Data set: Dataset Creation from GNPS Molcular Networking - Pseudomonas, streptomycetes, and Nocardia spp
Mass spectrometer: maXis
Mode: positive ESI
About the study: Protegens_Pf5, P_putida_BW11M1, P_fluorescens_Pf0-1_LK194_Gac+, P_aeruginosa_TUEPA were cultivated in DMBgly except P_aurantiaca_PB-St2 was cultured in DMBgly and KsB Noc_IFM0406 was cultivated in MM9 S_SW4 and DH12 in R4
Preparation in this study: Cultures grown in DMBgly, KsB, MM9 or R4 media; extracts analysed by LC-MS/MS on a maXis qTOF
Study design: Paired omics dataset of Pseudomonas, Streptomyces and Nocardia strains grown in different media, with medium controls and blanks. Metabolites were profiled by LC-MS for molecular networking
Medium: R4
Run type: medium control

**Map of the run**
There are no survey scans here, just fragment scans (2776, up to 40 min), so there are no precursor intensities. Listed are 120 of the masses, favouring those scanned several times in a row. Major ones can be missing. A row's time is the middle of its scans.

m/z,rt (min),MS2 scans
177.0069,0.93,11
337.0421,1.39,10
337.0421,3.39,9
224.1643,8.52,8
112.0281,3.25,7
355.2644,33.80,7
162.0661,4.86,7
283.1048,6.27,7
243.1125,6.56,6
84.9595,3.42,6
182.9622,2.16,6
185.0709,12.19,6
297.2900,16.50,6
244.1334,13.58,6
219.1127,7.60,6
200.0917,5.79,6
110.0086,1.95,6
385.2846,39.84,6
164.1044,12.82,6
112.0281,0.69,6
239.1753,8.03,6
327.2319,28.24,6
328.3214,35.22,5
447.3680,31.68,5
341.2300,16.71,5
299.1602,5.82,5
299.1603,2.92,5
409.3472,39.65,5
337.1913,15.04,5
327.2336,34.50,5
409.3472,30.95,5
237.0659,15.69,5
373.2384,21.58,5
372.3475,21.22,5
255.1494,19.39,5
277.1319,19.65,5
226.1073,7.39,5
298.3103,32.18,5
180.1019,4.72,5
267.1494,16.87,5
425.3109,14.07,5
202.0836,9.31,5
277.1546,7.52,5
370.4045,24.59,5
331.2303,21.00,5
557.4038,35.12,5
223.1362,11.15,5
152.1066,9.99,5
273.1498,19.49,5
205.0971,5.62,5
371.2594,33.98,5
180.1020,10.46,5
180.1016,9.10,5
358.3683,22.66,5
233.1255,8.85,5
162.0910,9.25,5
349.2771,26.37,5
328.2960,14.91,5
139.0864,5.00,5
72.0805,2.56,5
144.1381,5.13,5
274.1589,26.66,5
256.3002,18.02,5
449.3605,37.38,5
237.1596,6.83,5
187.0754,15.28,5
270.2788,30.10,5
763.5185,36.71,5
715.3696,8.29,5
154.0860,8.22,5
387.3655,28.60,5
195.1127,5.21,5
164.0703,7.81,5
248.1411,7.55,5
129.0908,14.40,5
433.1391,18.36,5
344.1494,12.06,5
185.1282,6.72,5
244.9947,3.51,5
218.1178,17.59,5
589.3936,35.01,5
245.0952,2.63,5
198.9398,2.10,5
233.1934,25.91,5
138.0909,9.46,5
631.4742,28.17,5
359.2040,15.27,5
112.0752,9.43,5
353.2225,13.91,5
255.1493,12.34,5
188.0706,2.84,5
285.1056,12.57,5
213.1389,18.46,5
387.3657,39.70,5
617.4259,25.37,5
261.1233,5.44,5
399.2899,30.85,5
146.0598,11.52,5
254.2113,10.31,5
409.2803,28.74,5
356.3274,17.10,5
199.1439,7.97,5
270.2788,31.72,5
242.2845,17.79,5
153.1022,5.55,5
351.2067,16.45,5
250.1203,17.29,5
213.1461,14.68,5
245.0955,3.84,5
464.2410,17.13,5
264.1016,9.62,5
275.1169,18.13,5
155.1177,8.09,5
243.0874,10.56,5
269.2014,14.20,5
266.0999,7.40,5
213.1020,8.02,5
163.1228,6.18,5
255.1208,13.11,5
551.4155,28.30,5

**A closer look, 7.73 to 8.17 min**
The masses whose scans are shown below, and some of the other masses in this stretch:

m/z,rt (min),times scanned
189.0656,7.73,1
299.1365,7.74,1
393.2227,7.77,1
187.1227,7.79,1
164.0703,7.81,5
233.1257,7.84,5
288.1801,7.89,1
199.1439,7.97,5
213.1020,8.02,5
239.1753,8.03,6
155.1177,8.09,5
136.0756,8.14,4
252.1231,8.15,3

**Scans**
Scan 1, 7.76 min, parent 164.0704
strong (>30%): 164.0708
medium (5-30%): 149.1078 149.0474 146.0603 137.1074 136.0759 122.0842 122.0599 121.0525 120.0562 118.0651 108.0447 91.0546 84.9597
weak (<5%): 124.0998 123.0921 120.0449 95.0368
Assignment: C9H10NO2+; most likely C9H9NO2 as [M+H]+. No structure assigned. Confidence 0.85.
Peak assignments:
  149.0474 C8H7NO2+•
  146.0603 C9H8NO+ (H2O lost)
  136.0759 C8H10NO+ (CO lost)
  122.0599 C7H8NO+ (C2H2O lost)
  121.0525 C7H7NO+•
  120.0449 C7H6NO+ (C2H4O lost)
  118.0651 C8H8N+ (CH2O2 lost)
  108.0447 C6H6NO+ (C3H4O lost)
  95.0368 C5H5NO+•
  91.0546 C7H7+ (C2H3NO2 lost)

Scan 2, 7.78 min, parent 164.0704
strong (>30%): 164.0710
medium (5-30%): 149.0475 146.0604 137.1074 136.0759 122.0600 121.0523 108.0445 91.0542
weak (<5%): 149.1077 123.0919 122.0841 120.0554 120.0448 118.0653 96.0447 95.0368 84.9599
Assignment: C9H10NO2+; most likely C9H9NO2 as [M+H]+. No structure assigned. Confidence 0.92.
Peak assignments:
  164.0710 C9H10NO2+ precursor
  149.0475 C8H7NO2+•
  146.0604 C9H8NO+ (H2O lost)
  136.0759 C8H10NO+ (CO lost)
  122.0600 C7H8NO+ (C2H2O lost)
  121.0523 C7H7NO+•
  120.0448 C7H6NO+ (C2H4O lost)
  118.0653 C8H8N+ (CH2O2 lost)
  108.0445 C6H6NO+ (C3H4O lost)
  96.0447 C5H6NO+ (C4H4O lost)
  95.0368 C5H5NO+•
  91.0542 C7H7+ (C2H3NO2 lost)
Ranked candidates for C9H9NO2 [M+H]+:
  3,4-dihydro-2H-quinolizine-1,6-dione, O=C1CCCn2c1cccc2=O (0.18)
  3-hydroxy-5-methyl-5,6-dihydrocyclopenta[b]pyridin-7-one, CC1CC(=O)c2ncc(O)cc21 (0.14)
  something else (0.68)

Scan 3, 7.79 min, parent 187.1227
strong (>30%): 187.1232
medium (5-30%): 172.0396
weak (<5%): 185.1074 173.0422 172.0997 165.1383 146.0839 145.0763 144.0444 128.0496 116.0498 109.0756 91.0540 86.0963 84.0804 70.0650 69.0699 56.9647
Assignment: C12H15N2+; most likely C12H14N2 as [M+H]+. No structure assigned.

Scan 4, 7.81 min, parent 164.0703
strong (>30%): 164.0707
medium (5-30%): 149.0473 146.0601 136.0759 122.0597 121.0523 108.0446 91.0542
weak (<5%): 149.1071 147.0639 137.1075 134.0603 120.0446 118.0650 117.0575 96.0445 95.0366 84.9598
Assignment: C9H10NO2+; most likely C9H9NO2 as [M+H]+. No structure assigned. Confidence 0.85.
Peak assignments:
  164.0707 C9H10NO2+ precursor
  149.0473 C8H7NO2+•
  146.0601 C9H8NO+ (H2O lost)
  136.0759 C8H10NO+ (CO lost)
  134.0603 C8H8NO+ (CH2O lost)
  122.0597 C7H8NO+ (C2H2O lost)
  121.0523 C7H7NO+•
  120.0446 C7H6NO+ (C2H4O lost)
  118.0650 C8H8N+ (CH2O2 lost)
  108.0446 C6H6NO+ (C3H4O lost)
  96.0445 C5H6NO+ (C4H4O lost)
  95.0366 C5H5NO+•
  91.0542 C7H7+ (C2H3NO2 lost)

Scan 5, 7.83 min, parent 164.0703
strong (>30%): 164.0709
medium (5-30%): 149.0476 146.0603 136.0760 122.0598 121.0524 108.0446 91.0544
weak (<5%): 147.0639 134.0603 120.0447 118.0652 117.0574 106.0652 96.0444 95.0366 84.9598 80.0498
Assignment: C9H10NO2+; most likely C9H9NO2 as [M+H]+. No structure assigned. Confidence 0.94.
Peak assignments:
  164.0709 C9H10NO2+ precursor
  149.0476 C8H7NO2+•
  146.0603 C9H8NO+ (H2O lost)
  136.0760 C8H10NO+ (CO lost)
  134.0603 C8H8NO+ (CH2O lost)
  122.0598 C7H8NO+ (C2H2O lost)
  121.0524 C7H7NO+•
  120.0447 C7H6NO+ (C2H4O lost)
  118.0652 C8H8N+ (CH2O2 lost)
  108.0446 C6H6NO+ (C3H4O lost)
  106.0652 C7H8N+ (C2H2O2 lost)
  96.0444 C5H6NO+ (C4H4O lost)
  95.0366 C5H5NO+•
  91.0544 C7H7+ (C2H3NO2 lost)
  80.0498 C5H6N+ (C4H4O2 lost)
Ranked candidates for C9H9NO2 [M+H]+:
  3,4-dihydro-2H-quinolizine-1,6-dione, O=C1CCCn2c1cccc2=O (0.18)
  3-hydroxy-5-methyl-5,6-dihydrocyclopenta[b]pyridin-7-one, CC1CC(=O)c2ncc(O)cc21 (0.14)
  something else (0.68)

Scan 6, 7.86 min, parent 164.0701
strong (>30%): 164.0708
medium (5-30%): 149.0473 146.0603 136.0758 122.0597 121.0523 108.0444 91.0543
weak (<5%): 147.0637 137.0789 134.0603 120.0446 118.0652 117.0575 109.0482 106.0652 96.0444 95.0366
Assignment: C9H10NO2+; most likely C9H9NO2 as [M+H]+. No structure assigned. Confidence 0.94.
Peak assignments:
  164.0708 C9H10NO2+ precursor
  149.0473 C8H7NO2+•
  146.0603 C9H8NO+ (H2O lost)
  136.0758 C8H10NO+ (CO lost)
  134.0603 C8H8NO+ (CH2O lost)
  122.0597 C7H8NO+ (C2H2O lost)
  121.0523 C7H7NO+•
  120.0446 C7H6NO+ (C2H4O lost)
  118.0652 C8H8N+ (CH2O2 lost)
  108.0444 C6H6NO+ (C3H4O lost)
  106.0652 C7H8N+ (C2H2O2 lost)
  96.0444 C5H6NO+ (C4H4O lost)
  95.0366 C5H5NO+•
  91.0543 C7H7+ (C2H3NO2 lost)
Ranked candidates for C9H9NO2 [M+H]+:
  3,4-dihydro-2H-quinolizine-1,6-dione, O=C1CCCn2c1cccc2=O (0.18)
  3-hydroxy-5-methyl-5,6-dihydrocyclopenta[b]pyridin-7-one, CC1CC(=O)c2ncc(O)cc21 (0.14)
  something else (0.68)

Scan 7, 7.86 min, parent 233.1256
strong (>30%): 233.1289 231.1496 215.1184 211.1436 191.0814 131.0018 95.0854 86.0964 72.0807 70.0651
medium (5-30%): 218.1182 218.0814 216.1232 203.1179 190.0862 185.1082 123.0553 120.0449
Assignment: Tentative composition C13H17N2O2+. Confidence 0.90.
Peak assignments:
  233.1289 C13H17N2O2+ precursor
  215.1184 C13H15N2O+ (H2O lost)
  203.1179 C12H15N2O+ (CH2O lost)
  191.0814 C10H11N2O2+ (C3H6 lost)
  190.0862 C11H12NO2+ (C2H5N lost)
  185.1082 C12H13N2+ (CH4O2 lost)
  123.0553 C6H7N2O+ (C7H10O lost)
  120.0449 C7H6NO+ (C6H11NO lost)
  95.0854 C7H11+ (C6H6N2O2 lost)
  86.0964 C5H12N+ (C8H5NO2 lost)
  72.0807 C4H10N+ (C9H7NO2 lost)
  70.0651 C4H8N+ (C9H9NO2 lost)

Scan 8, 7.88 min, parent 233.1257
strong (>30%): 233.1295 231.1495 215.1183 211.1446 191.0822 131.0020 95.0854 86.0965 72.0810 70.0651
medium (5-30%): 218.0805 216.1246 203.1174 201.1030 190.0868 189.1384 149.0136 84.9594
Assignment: Tentative composition C13H17N2O2+. Confidence 0.90.
Peak assignments:
  233.1295 C13H17N2O2+ precursor
  215.1183 C13H15N2O+ (H2O lost)
  203.1174 C12H15N2O+ (CH2O lost)
  201.1030 C12H13N2O+ (CH4O lost)
  191.0822 C10H11N2O2+ (C3H6 lost)
  190.0868 C11H12NO2+ (C2H5N lost)
  189.1384 C12H17N2+ (CO2 lost)
  95.0854 C7H11+ (C6H6N2O2 lost)
  86.0965 C5H12N+ (C8H5NO2 lost)
  72.0810 C4H10N+ (C9H7NO2 lost)
  70.0651 C4H8N+ (C9H9NO2 lost)

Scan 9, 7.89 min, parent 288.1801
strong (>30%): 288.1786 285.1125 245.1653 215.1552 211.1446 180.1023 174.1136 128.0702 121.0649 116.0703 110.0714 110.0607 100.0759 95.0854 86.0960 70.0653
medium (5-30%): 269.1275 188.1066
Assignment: Tentative composition C14H26NO5+. The call may need more than this one scan.

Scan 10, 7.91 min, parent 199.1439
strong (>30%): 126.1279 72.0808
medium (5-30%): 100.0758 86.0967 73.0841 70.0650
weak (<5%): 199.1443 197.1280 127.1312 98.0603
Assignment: The ion is C10H19N2O2+. Confidence 1.00. Class: Carboxylic acids and derivatives.
Peak assignments:
  199.1443 C10H19N2O2+ precursor
  126.1279 C8H16N+ (C2H3NO2 lost)
  100.0758 C5H10NO+ (C5H9NO lost)
  98.0603 C5H8NO+ (C5H11NO lost)
  86.0967 C5H12N+ (C5H7NO2 lost)
  72.0808 C4H10N+ (C6H9NO2 lost)
  70.0650 C4H8N+ (C6H11NO2 lost)

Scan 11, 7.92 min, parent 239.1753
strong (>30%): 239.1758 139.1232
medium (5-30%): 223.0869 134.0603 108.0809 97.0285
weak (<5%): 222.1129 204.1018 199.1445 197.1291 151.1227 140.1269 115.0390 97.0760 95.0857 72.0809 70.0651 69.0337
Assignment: Tentative composition C13H23N2O2+. Confidence 0.63.
Peak assignments:
  239.1758 C13H23N2O2+ precursor
  199.1445 C10H19N2O2+ (C3H4 lost)
  197.1291 C10H17N2O2+ (C3H6 lost)
  151.1227 C9H15N2+ (C4H8O2 lost)
  139.1232 C8H15N2+ (C5H8O2 lost)
  108.0809 C7H10N+ (C6H13NO2 lost)
  97.0760 C5H9N2+ (C8H14O2 lost)
  97.0285 C5H5O2+ (C8H18N2 lost)
  95.0857 C7H11+ (C6H12N2O2 lost)
  72.0809 C4H10N+ (C9H13NO2 lost)
  70.0651 C4H8N+ (C9H15NO2 lost)
  69.0337 C4H5O+ (C9H18N2O lost)

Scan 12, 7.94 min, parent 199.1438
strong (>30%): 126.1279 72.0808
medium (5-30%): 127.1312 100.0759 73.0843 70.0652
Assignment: The ion is C10H19N2O2+. Confidence 1.00. Class: Carboxylic acids and derivatives.
Peak assignments:
  126.1279 C8H16N+ (C2H3NO2 lost)
  100.0759 C5H10NO+ (C5H9NO lost)
  72.0808 C4H10N+ (C6H9NO2 lost)
  70.0652 C4H8N+ (C6H11NO2 lost)

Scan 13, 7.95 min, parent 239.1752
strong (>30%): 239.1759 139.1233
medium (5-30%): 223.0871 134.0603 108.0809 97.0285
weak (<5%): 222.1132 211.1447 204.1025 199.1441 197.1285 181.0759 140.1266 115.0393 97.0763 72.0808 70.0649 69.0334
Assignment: Tentative composition C13H23N2O2+. Confidence 0.63.
Peak assignments:
  239.1759 C13H23N2O2+ precursor
  211.1447 C11H19N2O2+ (C2H4 lost)
  199.1441 C10H19N2O2+ (C3H4 lost)
  197.1285 C10H17N2O2+ (C3H6 lost)
  139.1233 C8H15N2+ (C5H8O2 lost)
  108.0809 C7H10N+ (C6H13NO2 lost)
  97.0763 C5H9N2+ (C8H14O2 lost)
  97.0285 C5H5O2+ (C8H18N2 lost)
  72.0808 C4H10N+ (C9H13NO2 lost)
  70.0649 C4H8N+ (C9H15NO2 lost)
  69.0334 C4H5O+ (C9H18N2O lost)

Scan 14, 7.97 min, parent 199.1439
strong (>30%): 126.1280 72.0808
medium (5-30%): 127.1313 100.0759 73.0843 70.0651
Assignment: The ion is C10H19N2O2+. Confidence 1.00. Class: Carboxylic acids and derivatives.
Peak assignments:
  126.1280 C8H16N+ (C2H3NO2 lost)
  100.0759 C5H10NO+ (C5H9NO lost)
  72.0808 C4H10N+ (C6H9NO2 lost)
  70.0651 C4H8N+ (C6H11NO2 lost)

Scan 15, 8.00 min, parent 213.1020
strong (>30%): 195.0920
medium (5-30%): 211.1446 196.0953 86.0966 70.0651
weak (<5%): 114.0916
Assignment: C13H13N2O+; most likely C13H12N2O as [M+H]+. No structure assigned. Confidence 0.98.
Peak assignments:
  195.0920 C13H11N2+ (H2O lost)
  70.0651 C4H8N+ (C9H5NO lost)
Ranked candidates for C13H12N2O [M+H]+:
  Cordysinin C, CC(O)c1nccc2c1[nH]c1ccccc12 (0.24)
  2-(9H-beta-Carbolin-1-yl)ethanol, OCCc1nccc2c1[nH]c1ccccc12 (0.17)
  2-(1H-perimidin-2-yl)ethanol, OCCC1=Nc2cccc3cccc(c23)N1 (0.06)
  1-(1H-perimidin-2-yl)ethanol, CC(O)C1=Nc2cccc3cccc(c23)N1 (0.05)
  something else (0.48)

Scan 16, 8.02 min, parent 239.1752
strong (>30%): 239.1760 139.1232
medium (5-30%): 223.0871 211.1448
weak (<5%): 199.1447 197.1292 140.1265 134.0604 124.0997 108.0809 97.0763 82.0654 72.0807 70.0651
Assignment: Tentative composition C13H23N2O2+. Confidence 0.63.
Peak assignments:
  239.1760 C13H23N2O2+ precursor
  211.1448 C11H19N2O2+ (C2H4 lost)
  199.1447 C10H19N2O2+ (C3H4 lost)
  197.1292 C10H17N2O2+ (C3H6 lost)
  139.1232 C8H15N2+ (C5H8O2 lost)
  108.0809 C7H10N+ (C6H13NO2 lost)
  97.0763 C5H9N2+ (C8H14O2 lost)
  82.0654 C5H8N+ (C8H15NO2 lost)
  72.0807 C4H10N+ (C9H13NO2 lost)
  70.0651 C4H8N+ (C9H15NO2 lost)

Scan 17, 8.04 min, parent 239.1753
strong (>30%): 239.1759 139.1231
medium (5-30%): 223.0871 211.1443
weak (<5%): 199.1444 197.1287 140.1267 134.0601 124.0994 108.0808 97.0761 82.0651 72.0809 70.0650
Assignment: Tentative composition C13H23N2O2+. Confidence 0.63.
Peak assignments:
  239.1759 C13H23N2O2+ precursor
  211.1443 C11H19N2O2+ (C2H4 lost)
  199.1444 C10H19N2O2+ (C3H4 lost)
  197.1287 C10H17N2O2+ (C3H6 lost)
  139.1231 C8H15N2+ (C5H8O2 lost)
  108.0808 C7H10N+ (C6H13NO2 lost)
  97.0761 C5H9N2+ (C8H14O2 lost)
  82.0651 C5H8N+ (C8H15NO2 lost)
  72.0809 C4H10N+ (C9H13NO2 lost)
  70.0650 C4H8N+ (C9H15NO2 lost)

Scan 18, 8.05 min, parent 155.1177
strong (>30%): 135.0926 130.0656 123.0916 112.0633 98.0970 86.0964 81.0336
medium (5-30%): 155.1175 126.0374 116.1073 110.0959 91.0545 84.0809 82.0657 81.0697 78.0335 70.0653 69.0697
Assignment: C8H15N2O+; most likely C8H14N2O as [M+H]+. No structure assigned. Confidence 0.77.
Peak assignments:
  155.1175 C8H15N2O+ precursor
  123.0916 C7H11N2+ (CH4O lost)
  116.1073 C6H14NO+ (C2HN lost)
  110.0959 C7H12N+ (CH3NO lost)
  98.0970 C6H12N+ (C2H3NO lost)
  91.0545 C7H7+
  86.0964 C5H12N+ (C3H3NO lost)
  84.0809 C5H10N+ (C3H5NO lost)
  82.0657 C5H8N+ (C3H7NO lost)
  81.0697 C6H9+ (C2H6N2O lost)
  81.0336 C5H5O+ (C3H10N2 lost)
  78.0335 C5H4N+
  70.0653 C4H8N+ (C4H7NO lost)
  69.0697 C5H9+ (C3H6N2O lost)

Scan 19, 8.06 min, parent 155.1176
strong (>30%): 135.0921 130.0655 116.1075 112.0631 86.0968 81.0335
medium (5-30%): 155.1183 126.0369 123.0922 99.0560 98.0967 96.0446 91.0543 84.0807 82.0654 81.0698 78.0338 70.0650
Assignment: C8H15N2O+; most likely C8H14N2O as [M+H]+. No structure assigned. Confidence 0.78.
Peak assignments:
  155.1183 C8H15N2O+ precursor
  123.0922 C7H11N2+ (CH4O lost)
  116.1075 C6H14NO+ (C2HN lost)
  99.0560 C4H7N2O+ (C4H8 lost)
  98.0967 C6H12N+ (C2H3NO lost)
  96.0446 C5H6NO+ (C3H9N lost)
  91.0543 C7H7+
  86.0968 C5H12N+ (C3H3NO lost)
  84.0807 C5H10N+ (C3H5NO lost)
  82.0654 C5H8N+ (C3H7NO lost)
  81.0698 C6H9+ (C2H6N2O lost)
  81.0335 C5H5O+ (C3H10N2 lost)
  78.0338 C5H4N+
  70.0650 C4H8N+ (C4H7NO lost)

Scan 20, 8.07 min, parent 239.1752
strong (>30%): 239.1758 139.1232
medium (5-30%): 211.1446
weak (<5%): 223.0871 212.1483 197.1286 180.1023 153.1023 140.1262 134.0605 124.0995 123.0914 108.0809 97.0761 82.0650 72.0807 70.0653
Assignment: Tentative composition C13H23N2O2+. Confidence 0.63.
Peak assignments:
  239.1758 C13H23N2O2+ precursor
  211.1446 C11H19N2O2+ (C2H4 lost)
  197.1286 C10H17N2O2+ (C3H6 lost)
  180.1023 C10H14NO2+ (C3H9N lost)
  153.1023 C8H13N2O+ (C5H10O lost)
  139.1232 C8H15N2+ (C5H8O2 lost)
  123.0914 C7H11N2+ (C6H12O2 lost)
  108.0809 C7H10N+ (C6H13NO2 lost)
  97.0761 C5H9N2+ (C8H14O2 lost)
  82.0650 C5H8N+ (C8H15NO2 lost)
  72.0807 C4H10N+ (C9H13NO2 lost)
  70.0653 C4H8N+ (C9H15NO2 lost)

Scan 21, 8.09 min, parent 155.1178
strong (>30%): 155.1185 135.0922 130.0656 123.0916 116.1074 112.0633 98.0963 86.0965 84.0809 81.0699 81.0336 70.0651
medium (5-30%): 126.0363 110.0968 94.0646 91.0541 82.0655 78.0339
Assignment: C8H15N2O+; most likely C8H14N2O as [M+H]+. No structure assigned. Confidence 0.78.
Peak assignments:
  155.1185 C8H15N2O+ precursor
  123.0916 C7H11N2+ (CH4O lost)
  116.1074 C6H14NO+ (C2HN lost)
  110.0968 C7H12N+ (CH3NO lost)
  98.0963 C6H12N+ (C2H3NO lost)
  94.0646 C6H8N+ (C2H7NO lost)
  91.0541 C7H7+
  86.0965 C5H12N+ (C3H3NO lost)
  84.0809 C5H10N+ (C3H5NO lost)
  82.0655 C5H8N+ (C3H7NO lost)
  81.0699 C6H9+ (C2H6N2O lost)
  81.0336 C5H5O+ (C3H10N2 lost)
  78.0339 C5H4N+
  70.0651 C4H8N+ (C4H7NO lost)

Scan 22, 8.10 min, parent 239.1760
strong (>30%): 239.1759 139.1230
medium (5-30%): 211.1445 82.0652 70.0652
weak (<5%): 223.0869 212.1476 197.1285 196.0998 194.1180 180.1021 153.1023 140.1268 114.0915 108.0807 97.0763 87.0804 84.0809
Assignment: Tentative composition C13H23N2O2+. Confidence 0.63.
Peak assignments:
  239.1759 C13H23N2O2+ precursor
  211.1445 C11H19N2O2+ (C2H4 lost)
  197.1285 C10H17N2O2+ (C3H6 lost)
  194.1180 C11H16NO2+ (C2H7N lost)
  180.1021 C10H14NO2+ (C3H9N lost)
  153.1023 C8H13N2O+ (C5H10O lost)
  139.1230 C8H15N2+ (C5H8O2 lost)
  114.0915 C6H12NO+ (C7H11NO lost)
  108.0807 C7H10N+ (C6H13NO2 lost)
  97.0763 C5H9N2+ (C8H14O2 lost)
  87.0804 C5H11O+ (C8H12N2O lost)
  84.0809 C5H10N+ (C8H13NO2 lost)
  82.0652 C5H8N+ (C8H15NO2 lost)
  70.0652 C4H8N+ (C9H15NO2 lost)

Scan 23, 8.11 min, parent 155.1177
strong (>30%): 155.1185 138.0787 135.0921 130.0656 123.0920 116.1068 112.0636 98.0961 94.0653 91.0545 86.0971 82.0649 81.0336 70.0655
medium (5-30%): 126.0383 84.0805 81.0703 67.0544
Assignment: C8H15N2O+; most likely C8H14N2O as [M+H]+. No structure assigned. Confidence 0.77.
Peak assignments:
  155.1185 C8H15N2O+ precursor
  123.0920 C7H11N2+ (CH4O lost)
  116.1068 C6H14NO+ (C2HN lost)
  98.0961 C6H12N+ (C2H3NO lost)
  94.0653 C6H8N+ (C2H7NO lost)
  91.0545 C7H7+
  86.0971 C5H12N+ (C3H3NO lost)
  84.0805 C5H10N+ (C3H5NO lost)
  82.0649 C5H8N+ (C3H7NO lost)
  81.0703 C6H9+ (C2H6N2O lost)
  81.0336 C5H5O+ (C3H10N2 lost)
  70.0655 C4H8N+ (C4H7NO lost)
  67.0544 C5H7+ (C3H8N2O lost)

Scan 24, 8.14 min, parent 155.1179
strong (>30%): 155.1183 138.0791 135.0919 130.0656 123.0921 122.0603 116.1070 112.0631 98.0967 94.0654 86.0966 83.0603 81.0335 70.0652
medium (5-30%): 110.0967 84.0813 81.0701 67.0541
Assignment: Tentative composition C8H15N2O+. Confidence 0.86.
Peak assignments:
  155.1183 C8H15N2O+ precursor
  123.0921 C7H11N2+ (CH4O lost)
  116.1070 C6H14NO+ (C2HN lost)
  110.0967 C7H12N+ (CH3NO lost)
  98.0967 C6H12N+ (C2H3NO lost)
  94.0654 C6H8N+ (C2H7NO lost)
  86.0966 C5H12N+ (C3H3NO lost)
  84.0813 C5H10N+ (C3H5NO lost)
  83.0603 C4H7N2+ (C4H8O lost)
  81.0701 C6H9+ (C2H6N2O lost)
  81.0335 C5H5O+ (C3H10N2 lost)
  70.0652 C4H8N+ (C4H7NO lost)
  67.0541 C5H7+ (C3H8N2O lost)
Ranked candidates for C8H14N2O [M+H]+:
  Milameline, CON=CC1=CCCN(C)C1 (0.47)
  3,9-diazabicyclo[3.3.2]decan-10-one, O=C1NC2CCCC1CNC2 (0.03)
  something else (0.50)

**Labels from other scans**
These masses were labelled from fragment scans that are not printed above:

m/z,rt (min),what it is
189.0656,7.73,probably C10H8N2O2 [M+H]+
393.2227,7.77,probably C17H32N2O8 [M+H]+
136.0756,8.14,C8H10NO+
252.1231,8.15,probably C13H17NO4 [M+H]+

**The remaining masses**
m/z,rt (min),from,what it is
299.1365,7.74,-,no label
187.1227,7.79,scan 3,probably C12H14N2 [M+H]+
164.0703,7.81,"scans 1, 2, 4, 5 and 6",probably C9H9NO2 [M+H]+
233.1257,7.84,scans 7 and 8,tentatively C13H17N2O2+
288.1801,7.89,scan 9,tentatively C14H26NO5+
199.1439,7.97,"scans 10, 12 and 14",C10H19N2O2+
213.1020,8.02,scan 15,probably C13H12N2O [M+H]+
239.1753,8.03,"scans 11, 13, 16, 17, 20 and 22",tentatively C13H23N2O2+
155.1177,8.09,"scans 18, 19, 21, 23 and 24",probably C8H14N2O [M+H]+